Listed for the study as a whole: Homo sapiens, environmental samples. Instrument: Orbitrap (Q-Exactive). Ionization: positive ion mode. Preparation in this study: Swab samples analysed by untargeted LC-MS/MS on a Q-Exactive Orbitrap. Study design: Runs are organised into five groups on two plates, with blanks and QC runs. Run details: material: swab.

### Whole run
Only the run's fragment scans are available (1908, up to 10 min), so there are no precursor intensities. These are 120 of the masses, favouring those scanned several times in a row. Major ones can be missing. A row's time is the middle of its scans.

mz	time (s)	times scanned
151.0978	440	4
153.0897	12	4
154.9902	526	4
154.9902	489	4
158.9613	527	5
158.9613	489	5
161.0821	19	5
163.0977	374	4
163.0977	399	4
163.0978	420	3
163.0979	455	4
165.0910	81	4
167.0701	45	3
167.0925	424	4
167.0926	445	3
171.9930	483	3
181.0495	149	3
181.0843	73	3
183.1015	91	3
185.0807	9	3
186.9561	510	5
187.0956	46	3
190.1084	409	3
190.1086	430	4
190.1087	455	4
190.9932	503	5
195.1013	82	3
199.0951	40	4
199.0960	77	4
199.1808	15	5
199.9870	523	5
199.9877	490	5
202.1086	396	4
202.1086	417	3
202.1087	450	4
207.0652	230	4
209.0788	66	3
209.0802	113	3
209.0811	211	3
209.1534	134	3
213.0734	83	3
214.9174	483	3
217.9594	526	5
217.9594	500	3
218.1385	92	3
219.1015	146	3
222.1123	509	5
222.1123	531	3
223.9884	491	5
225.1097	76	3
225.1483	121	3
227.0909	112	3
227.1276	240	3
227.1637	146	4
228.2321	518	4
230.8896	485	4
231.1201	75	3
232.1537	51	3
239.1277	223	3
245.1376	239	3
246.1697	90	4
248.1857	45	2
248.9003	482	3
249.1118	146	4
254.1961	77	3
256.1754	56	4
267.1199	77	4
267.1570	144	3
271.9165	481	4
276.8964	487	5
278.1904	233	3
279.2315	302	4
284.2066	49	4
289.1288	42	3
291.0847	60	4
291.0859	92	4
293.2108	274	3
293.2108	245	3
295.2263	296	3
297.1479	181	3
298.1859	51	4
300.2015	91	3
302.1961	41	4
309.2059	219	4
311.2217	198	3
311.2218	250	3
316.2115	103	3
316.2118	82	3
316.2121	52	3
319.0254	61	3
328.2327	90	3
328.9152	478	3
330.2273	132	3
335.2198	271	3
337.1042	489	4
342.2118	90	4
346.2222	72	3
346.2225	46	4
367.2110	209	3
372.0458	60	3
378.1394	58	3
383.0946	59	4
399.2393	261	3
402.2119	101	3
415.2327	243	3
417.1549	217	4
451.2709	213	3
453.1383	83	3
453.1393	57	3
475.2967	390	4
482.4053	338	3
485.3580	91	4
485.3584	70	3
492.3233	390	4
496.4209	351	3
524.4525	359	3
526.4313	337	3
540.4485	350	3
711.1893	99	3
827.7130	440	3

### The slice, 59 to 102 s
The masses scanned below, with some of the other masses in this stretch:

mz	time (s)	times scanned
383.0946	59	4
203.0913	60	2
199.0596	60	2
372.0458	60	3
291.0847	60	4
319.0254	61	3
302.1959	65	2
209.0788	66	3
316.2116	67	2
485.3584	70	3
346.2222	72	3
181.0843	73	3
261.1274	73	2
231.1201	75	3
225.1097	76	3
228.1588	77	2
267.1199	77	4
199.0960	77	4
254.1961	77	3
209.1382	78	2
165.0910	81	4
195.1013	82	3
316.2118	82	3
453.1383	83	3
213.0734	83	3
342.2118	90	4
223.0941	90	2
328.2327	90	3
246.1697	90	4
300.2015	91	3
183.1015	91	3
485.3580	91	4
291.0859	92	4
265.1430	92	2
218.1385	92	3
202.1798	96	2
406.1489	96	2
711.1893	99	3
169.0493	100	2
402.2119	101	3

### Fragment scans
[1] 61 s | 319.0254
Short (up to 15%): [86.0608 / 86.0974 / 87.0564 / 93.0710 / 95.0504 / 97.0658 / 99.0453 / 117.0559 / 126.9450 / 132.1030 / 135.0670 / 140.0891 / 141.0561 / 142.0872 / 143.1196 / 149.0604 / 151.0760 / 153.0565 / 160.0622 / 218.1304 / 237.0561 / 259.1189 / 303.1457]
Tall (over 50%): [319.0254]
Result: Low-mass fragments fit 86.0608 C4H8NO+.

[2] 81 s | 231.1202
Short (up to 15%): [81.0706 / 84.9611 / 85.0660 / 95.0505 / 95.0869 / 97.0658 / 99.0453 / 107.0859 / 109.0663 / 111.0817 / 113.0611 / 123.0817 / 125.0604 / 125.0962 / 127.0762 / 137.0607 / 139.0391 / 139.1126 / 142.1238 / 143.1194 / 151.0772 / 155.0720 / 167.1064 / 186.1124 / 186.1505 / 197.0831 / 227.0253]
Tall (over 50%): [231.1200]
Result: The ion is C9H20NaO5+. Another ion of the same compound would help confirm this.

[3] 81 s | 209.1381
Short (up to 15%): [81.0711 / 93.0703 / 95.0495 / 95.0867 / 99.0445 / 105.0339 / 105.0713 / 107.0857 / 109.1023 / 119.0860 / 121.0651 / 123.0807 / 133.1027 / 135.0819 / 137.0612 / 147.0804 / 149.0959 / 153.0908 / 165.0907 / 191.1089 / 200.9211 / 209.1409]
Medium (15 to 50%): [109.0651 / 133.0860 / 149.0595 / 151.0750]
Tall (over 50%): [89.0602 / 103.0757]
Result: [M+H]+ of C9H20O5; best candidate, uncertain: COCCOCCOCCOCCO. (p = 0.55).
Possible structures for C9H20O5 [M+H]+ (probability): COCCOCCOCCOCCO 55% | not listed 45%
Peak formulas, by exact mass: 209.1409: precursor | 123.0807: C8H11O+ | 121.0651: C8H9O+ | 119.0860: C9H11+ | 109.0651: C7H9O+ | 107.0857: C8H11+ | 103.0757: C5H11O2+ loss of C4H10O3 | 99.0445: C5H7O2+ | 95.0495: C6H7O+ | 93.0703: C7H9+ | 89.0602: C4H9O2+ loss of C5H12O3

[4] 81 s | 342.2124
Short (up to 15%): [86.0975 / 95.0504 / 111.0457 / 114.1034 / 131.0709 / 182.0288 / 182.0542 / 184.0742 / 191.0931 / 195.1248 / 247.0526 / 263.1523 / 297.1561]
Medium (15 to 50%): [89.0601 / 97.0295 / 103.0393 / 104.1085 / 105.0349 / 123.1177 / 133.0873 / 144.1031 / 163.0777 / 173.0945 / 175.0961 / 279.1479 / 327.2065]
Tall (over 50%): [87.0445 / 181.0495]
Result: C14H32NO8+; most likely C14H28O8 as [M+NH4]+. No structure assigned. A better scan would help confirm this. (p = 0.90).
Peak formulas, by exact mass: 297.1561: C12H25O8+ loss of C2H7N | 182.0288: C4H8NO7+ | 181.0495: C9H9O4+ | 175.0961: C8H15O4+ | 131.0709: C6H11O3+ | 123.1177: C9H15+ | 103.0393: C4H7O3+ | 97.0295: C5H5O2+ | 89.0601: C4H9O2+ | 87.0445: C4H7O2+

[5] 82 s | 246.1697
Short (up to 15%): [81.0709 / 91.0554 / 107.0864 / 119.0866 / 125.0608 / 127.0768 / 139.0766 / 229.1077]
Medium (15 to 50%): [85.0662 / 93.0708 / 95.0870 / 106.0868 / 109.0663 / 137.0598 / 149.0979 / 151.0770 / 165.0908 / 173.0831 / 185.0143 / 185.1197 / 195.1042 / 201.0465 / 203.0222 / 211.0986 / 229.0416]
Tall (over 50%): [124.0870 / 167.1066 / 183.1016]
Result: Ion formula probably C12H24NO4+.

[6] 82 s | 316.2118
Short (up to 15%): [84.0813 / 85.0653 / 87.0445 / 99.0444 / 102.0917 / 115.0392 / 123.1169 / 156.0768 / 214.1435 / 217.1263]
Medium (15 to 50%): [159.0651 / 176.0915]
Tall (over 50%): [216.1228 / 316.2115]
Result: [M+H]+ of C16H29NO5; best candidate, uncertain: COC(=O)CCC(=O)OCCN1C(C)(C)CC(O)CC1(C)C. (p = 0.63).
Possible structures for C16H29NO5 [M+H]+ (probability): COC(=O)CCC(=O)OCCN1C(C)(C)CC(O)CC1(C)C 63% | C=C(CC(=O)OC)OOCCN1C(C)(C)CC(O)CC1(C)C 6% | COC(=O)CCC(=O)OCCN1C(C)(C)CCC(O)C1(C)C 3% | not listed 28%
Peak formulas, by exact mass: 316.2115: precursor | 216.1228: C10H18NO4+ loss of C6H12O | 214.1435: C11H20NO3+ loss of C5H10O2 | 176.0915: C7H14NO4+ loss of C9H16O | 159.0651: C7H11O4+ loss of C9H19NO | 123.1169: C9H15+ loss of C7H15NO5 | 115.0392: C5H7O3+ | 102.0917: C5H12NO+ | 99.0444: C5H7O2+ | 87.0445: C4H7O2+ | 85.0653: C5H9O+ | 84.0813: C5H10N+

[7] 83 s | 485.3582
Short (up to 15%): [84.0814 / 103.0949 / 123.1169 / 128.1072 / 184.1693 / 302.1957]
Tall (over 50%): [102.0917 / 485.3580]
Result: [M+H]+ of C26H48N2O6, probably CC1(C)CC(OC(=O)CCC(=O)OC2CC(C)(C)N(CCO)C(C)(C)C2)CC(C)(C)N1CCO. (p = 0.72). Class: Piperidines.
Possible structures for C26H48N2O6 [M+H]+ (probability): CC1(C)CC(OC(=O)CCC(=O)OC2CC(C)(C)N(CCO)C(C)(C)C2)CC(C)(C)N1CCO 72% | CCON1C(C)(C)CC(OC(=O)CCC(=O)OC2CC(C)(C)N(OCC)C(C)(C)C2)CC1(C)C 4% | not listed 24%
Peak formulas, by exact mass: 485.3580: precursor | 302.1957: C15H28NO5+ from *OC(=O)CCC(=O)OC1CC(C)(C)N(CCO)C(C)(C)C1 | 184.1693: C11H22NO+ from *C1CC(C)(C)N(CCO)C(C)(C)C1 | 128.1072: C7H14NO+ | 123.1169: C9H15+ | 102.0917: C5H12NO+ | 84.0814: C5H10N+ tetrahydropyridinium (piperidine type)

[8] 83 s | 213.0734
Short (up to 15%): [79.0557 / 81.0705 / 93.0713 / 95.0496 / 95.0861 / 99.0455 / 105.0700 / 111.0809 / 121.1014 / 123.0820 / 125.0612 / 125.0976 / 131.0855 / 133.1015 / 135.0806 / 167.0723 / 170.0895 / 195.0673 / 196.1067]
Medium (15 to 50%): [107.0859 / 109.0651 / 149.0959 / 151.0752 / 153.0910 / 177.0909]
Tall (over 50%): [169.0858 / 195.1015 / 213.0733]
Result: Ion formula probably C8H14NaO5+. Another ion of the same compound would help confirm this.

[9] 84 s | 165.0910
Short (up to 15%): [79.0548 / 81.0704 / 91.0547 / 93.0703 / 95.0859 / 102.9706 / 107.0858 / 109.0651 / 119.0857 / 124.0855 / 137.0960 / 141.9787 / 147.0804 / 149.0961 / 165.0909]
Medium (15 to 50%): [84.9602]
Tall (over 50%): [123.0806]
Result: C10H13O2+; most likely C10H12O2 as [M+H]+. No structure assigned. (p = 0.83).
Peak formulas, by exact mass: 165.0909: precursor | 147.0804: C10H11O+ loss of H2O | 137.0960: C9H13O+ loss of CO | 123.0806: C8H11O+ loss of C2H2O | 119.0857: C9H11+ loss of CH2O2 | 109.0651: C7H9O+ loss of C3H4O | 107.0858: C8H11+ loss of C2H2O2 | 95.0859: C7H11+ loss of C3H2O2 | 93.0703: C7H9+ loss of C3H4O2 | 91.0547: C7H7+ loss of C3H6O2 | 81.0704: C6H9+ loss of C4H4O2 | 79.0548: C6H7+ loss of C4H6O2

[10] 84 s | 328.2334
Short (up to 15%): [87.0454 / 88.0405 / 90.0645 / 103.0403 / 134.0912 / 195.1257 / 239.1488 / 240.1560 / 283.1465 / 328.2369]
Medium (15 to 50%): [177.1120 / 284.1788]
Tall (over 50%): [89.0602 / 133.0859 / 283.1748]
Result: [M+NH4]+ of C14H30O7; best candidate, uncertain: CCOCCOCCOCCOCCOCCOCCO. (p = 0.61). Class: Organooxygen compounds.
Possible structures for C14H30O7 [M+NH4]+ (probability): CCOCCOCCOCCOCCOCCOCCO 61% | not listed 39%
Peak formulas, by exact mass: 328.2369: precursor | 283.1748: C12H27O7+ loss of C2H7N | 239.1488: C10H23O6+ loss of C4H11NO | 177.1120: C8H17O4+ | 89.0602: C4H9O2+

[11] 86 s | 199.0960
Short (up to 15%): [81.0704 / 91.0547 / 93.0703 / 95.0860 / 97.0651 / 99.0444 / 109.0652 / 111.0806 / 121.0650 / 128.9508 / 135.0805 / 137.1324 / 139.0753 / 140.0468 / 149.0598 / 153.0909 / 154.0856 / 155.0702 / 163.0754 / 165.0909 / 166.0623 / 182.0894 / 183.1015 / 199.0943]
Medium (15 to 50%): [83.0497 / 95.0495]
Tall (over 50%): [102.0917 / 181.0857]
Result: C10H15O4+; most likely C10H14O4 as [M+H]+. No structure assigned. (p = 0.91).
Peak formulas, by exact mass: 181.0857: C10H13O3+ loss of H2O | 163.0754: C10H11O2+ loss of 2 H2O | 155.0702: C8H11O3+ loss of C2H4O | 153.0909: C9H13O2+ loss of CH2O2 | 149.0598: C9H9O2+ | 139.0753: C8H11O2+ loss of C2H4O2 | 135.0805: C9H11O+ loss of CH2O2 + H2O | 121.0650: C8H9O+ loss of C2H6O3 | 111.0806: C7H11O+ loss of C3H4O3 | 109.0652: C7H9O+ loss of C3H6O3 | 99.0444: C5H7O2+ loss of C5H8O2 | 97.0651: C6H9O+ loss of C4H6O3 | 95.0860: C7H11+ loss of C3H4O4 | 95.0495: C6H7O+ loss of C4H8O3 | 93.0703: C7H9+ loss of C3H6O4 | 91.0547: C7H7+ loss of C3H8O4 | 83.0497: C5H7O+ loss of C5H8O3 | 81.0704: C6H9+ loss of C4H6O4

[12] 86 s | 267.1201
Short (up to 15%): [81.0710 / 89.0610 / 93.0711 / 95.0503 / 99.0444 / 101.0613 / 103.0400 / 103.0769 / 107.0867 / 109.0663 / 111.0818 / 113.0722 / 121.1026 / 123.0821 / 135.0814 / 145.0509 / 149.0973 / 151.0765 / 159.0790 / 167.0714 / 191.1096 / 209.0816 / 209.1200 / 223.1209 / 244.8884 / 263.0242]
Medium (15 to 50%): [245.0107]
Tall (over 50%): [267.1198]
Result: Ion formula probably C12H20NaO5+. A better scan would help confirm this.

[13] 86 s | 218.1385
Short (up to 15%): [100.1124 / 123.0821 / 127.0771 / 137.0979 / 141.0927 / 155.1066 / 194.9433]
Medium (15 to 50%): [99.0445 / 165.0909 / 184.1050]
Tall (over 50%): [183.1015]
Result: C10H20NO4+; most likely C10H16O4 as [M+NH4]+. No structure assigned. A better scan would help confirm this. (p = 0.92).
Possible structures for C10H16O4 [M+NH4]+ (probability): 6,9-dioxo-decanoic acid, CC(=O)CCC(=O)CCCCC(=O)O 21% | not listed 79%
Peak formulas, by exact mass: 183.1015: C10H15O3+ loss of H2O + NH3 | 165.0909: C10H13O2+ loss of 2 H2O + NH3 | 155.1066: C9H15O2+ loss of CH5NO2 | 99.0445: C5H7O2+ loss of C5H13NO2

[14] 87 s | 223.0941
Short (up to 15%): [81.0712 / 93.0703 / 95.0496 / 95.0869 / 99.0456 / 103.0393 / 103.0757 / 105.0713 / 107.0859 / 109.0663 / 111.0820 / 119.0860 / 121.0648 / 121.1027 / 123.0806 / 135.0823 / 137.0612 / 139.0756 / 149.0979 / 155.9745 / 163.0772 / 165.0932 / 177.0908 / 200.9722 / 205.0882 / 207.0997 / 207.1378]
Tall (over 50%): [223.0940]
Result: Appears at about the same time as scan 13, and together they fit one molecule, C10H16O4, as [M+NH4]+ there and [M+Na]+ here. So this ion is probably C10H16NaO4+.

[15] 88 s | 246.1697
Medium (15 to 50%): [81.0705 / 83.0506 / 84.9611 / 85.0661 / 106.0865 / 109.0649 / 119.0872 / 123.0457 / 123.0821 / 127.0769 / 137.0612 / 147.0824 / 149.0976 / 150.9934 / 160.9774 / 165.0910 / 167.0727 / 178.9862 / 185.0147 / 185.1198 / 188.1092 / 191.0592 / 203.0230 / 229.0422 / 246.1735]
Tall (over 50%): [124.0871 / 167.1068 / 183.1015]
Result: Ion formula probably C12H24NO4+.

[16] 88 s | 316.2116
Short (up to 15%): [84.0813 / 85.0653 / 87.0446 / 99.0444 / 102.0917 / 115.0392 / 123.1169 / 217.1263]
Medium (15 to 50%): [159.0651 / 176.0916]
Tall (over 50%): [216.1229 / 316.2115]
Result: [M+H]+ of C16H29NO5; best candidate, uncertain: COC(=O)CCC(=O)OCCN1C(C)(C)CC(O)CC1(C)C. (p = 0.65).
Possible structures for C16H29NO5 [M+H]+ (probability): COC(=O)CCC(=O)OCCN1C(C)(C)CC(O)CC1(C)C 65% | C=C(CC(=O)OC)OOCCN1C(C)(C)CC(O)CC1(C)C 6% | COC(=O)CCC(=O)OCCN1C(C)(C)CCC(O)C1(C)C 3% | not listed 26%
Peak formulas, by exact mass: 316.2115: precursor | 216.1229: C10H18NO4+ loss of C6H12O | 176.0916: C7H14NO4+ loss of C9H16O | 159.0651: C7H11O4+ loss of C9H19NO | 123.1169: C9H15+ loss of C7H15NO5 | 115.0392: C5H7O3+ | 102.0917: C5H12NO+ | 99.0444: C5H7O2+ | 87.0446: C4H7O2+ | 85.0653: C5H9O+ | 84.0813: C5H10N+

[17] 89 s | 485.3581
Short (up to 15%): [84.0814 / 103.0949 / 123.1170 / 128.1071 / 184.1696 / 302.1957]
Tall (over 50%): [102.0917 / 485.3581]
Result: [M+H]+ of C26H48N2O6, probably CC1(C)CC(OC(=O)CCC(=O)OC2CC(C)(C)N(CCO)C(C)(C)C2)CC(C)(C)N1CCO. (p = 0.72). Class: Piperidines.
Possible structures for C26H48N2O6 [M+H]+ (probability): CC1(C)CC(OC(=O)CCC(=O)OC2CC(C)(C)N(CCO)C(C)(C)C2)CC(C)(C)N1CCO 72% | CCON1C(C)(C)CC(OC(=O)CCC(=O)OC2CC(C)(C)N(OCC)C(C)(C)C2)CC1(C)C 4% | not listed 24%
Peak formulas, by exact mass: 485.3581: precursor | 302.1957: C15H28NO5+ from *OC(=O)CCC(=O)OC1CC(C)(C)N(CCO)C(C)(C)C1 | 184.1696: C11H22NO+ from *C1CC(C)(C)N(CCO)C(C)(C)C1 | 128.1071: C7H14NO+ | 123.1170: C9H15+ | 102.0917: C5H12NO+ | 84.0814: C5H10N+ tetrahydropyridinium (piperidine type)

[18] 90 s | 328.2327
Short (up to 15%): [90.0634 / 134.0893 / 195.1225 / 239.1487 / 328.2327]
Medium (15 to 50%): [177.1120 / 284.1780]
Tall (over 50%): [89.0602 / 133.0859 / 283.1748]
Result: [M+NH4]+ of C14H30O7; best candidate, uncertain: CCOCCOCCOCCOCCOCCOCCO. (p = 0.62). Class: Organooxygen compounds.
Possible structures for C14H30O7 [M+NH4]+ (probability): CCOCCOCCOCCOCCOCCOCCO 62% | not listed 38%
Peak formulas, by exact mass: 328.2327: precursor | 283.1748: C12H27O7+ loss of C2H7N | 239.1487: C10H23O6+ loss of C4H11NO | 195.1225: C8H19O5+ loss of C6H15NO2 | 177.1120: C8H17O4+ | 89.0602: C4H9O2+

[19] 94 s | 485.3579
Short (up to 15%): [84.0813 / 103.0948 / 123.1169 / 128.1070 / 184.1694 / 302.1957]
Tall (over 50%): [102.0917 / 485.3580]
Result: [M+H]+ of C26H48N2O6, probably CC1(C)CC(OC(=O)CCC(=O)OC2CC(C)(C)N(CCO)C(C)(C)C2)CC(C)(C)N1CCO. (p = 0.72). Class: Piperidines.
Possible structures for C26H48N2O6 [M+H]+ (probability): CC1(C)CC(OC(=O)CCC(=O)OC2CC(C)(C)N(CCO)C(C)(C)C2)CC(C)(C)N1CCO 72% | CCON1C(C)(C)CC(OC(=O)CCC(=O)OC2CC(C)(C)N(OCC)C(C)(C)C2)CC1(C)C 4% | not listed 24%
Peak formulas, by exact mass: 485.3580: precursor | 302.1957: C15H28NO5+ from *OC(=O)CCC(=O)OC1CC(C)(C)N(CCO)C(C)(C)C1 | 184.1694: C11H22NO+ from *C1CC(C)(C)N(CCO)C(C)(C)C1 | 128.1070: C7H14NO+ | 123.1169: C9H15+ | 102.0917: C5H12NO+ | 84.0813: C5H10N+ tetrahydropyridinium (piperidine type)

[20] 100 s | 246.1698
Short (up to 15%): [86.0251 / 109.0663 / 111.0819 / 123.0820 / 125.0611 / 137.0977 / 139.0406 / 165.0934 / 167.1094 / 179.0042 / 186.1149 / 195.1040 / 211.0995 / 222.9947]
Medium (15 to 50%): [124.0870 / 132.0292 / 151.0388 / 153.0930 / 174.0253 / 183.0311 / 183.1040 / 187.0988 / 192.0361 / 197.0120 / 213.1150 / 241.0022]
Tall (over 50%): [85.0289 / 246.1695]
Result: Ion formula probably C12H24NO4+. Much of the strong signal is not assigned to this ion.

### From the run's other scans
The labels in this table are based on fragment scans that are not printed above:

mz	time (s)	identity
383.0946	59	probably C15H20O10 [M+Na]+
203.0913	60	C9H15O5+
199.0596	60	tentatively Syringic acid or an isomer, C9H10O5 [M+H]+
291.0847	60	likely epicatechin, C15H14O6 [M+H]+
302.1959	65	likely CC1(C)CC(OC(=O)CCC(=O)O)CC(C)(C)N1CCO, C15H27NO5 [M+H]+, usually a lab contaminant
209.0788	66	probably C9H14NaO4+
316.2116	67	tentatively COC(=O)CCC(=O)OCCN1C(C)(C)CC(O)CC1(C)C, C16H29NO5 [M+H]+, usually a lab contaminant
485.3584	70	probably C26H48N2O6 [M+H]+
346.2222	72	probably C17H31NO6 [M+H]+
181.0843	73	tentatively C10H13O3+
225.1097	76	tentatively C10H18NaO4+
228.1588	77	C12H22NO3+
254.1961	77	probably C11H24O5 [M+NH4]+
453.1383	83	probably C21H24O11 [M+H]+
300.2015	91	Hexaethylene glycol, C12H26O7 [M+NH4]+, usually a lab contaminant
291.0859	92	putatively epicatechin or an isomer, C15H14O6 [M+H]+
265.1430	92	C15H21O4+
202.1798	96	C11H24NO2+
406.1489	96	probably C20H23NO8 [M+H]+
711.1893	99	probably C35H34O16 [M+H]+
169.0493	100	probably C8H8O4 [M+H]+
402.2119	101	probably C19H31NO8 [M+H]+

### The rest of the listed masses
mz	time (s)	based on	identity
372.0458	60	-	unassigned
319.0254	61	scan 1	unassigned
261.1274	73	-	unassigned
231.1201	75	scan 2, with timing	probably [M+Na]+ of the molecule that gives 209.1382 (tentatively COCCOCCOCCOCCO), usually a lab contaminant
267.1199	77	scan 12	tentatively C12H20NaO5+
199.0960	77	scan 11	probably C10H14O4 [M+H]+
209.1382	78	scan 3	tentatively COCCOCCOCCOCCO, C9H20O5 [M+H]+, usually a lab contaminant
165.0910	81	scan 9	probably C10H12O2 [M+H]+
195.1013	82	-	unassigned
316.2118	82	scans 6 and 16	tentatively COC(=O)CCC(=O)OCCN1C(C)(C)CC(O)CC1(C)C, C16H29NO5 [M+H]+, usually a lab contaminant
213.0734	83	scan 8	tentatively C8H14NaO5+
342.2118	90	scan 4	probably C14H28O8 [M+NH4]+
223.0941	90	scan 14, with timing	probably [M+Na]+ of the molecule that gives 218.1385 (C10H16O4)
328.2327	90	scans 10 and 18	tentatively CCOCCOCCOCCOCCOCCOCCO, C14H30O7 [M+NH4]+, usually a lab contaminant
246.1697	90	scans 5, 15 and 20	tentatively C12H24NO4+
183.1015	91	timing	probably [M+H-H2O]+ of the molecule that gives 218.1385 (C10H16O4)
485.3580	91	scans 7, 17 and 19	likely CC1(C)CC(OC(=O)CCC(=O)OC2CC(C)(C)N(CCO)C(C)(C)C2)CC(C)(C)N1CCO, C26H48N2O6 [M+H]+, usually a lab contaminant
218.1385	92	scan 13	probably C10H16O4 [M+NH4]+

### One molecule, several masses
- At 78 s, 2 masses probably come from one molecule, tentatively COCCOCCOCCOCCO (C9H20O5), usually a lab contaminant: 209.1382 [M+H]+ and 231.1201 [M+Na]+.
- At 92 s, 3 masses probably come from one molecule, C10H16O4: 218.1385 [M+NH4]+, 223.0941 [M+Na]+ and 183.1015 [M+H-H2O]+.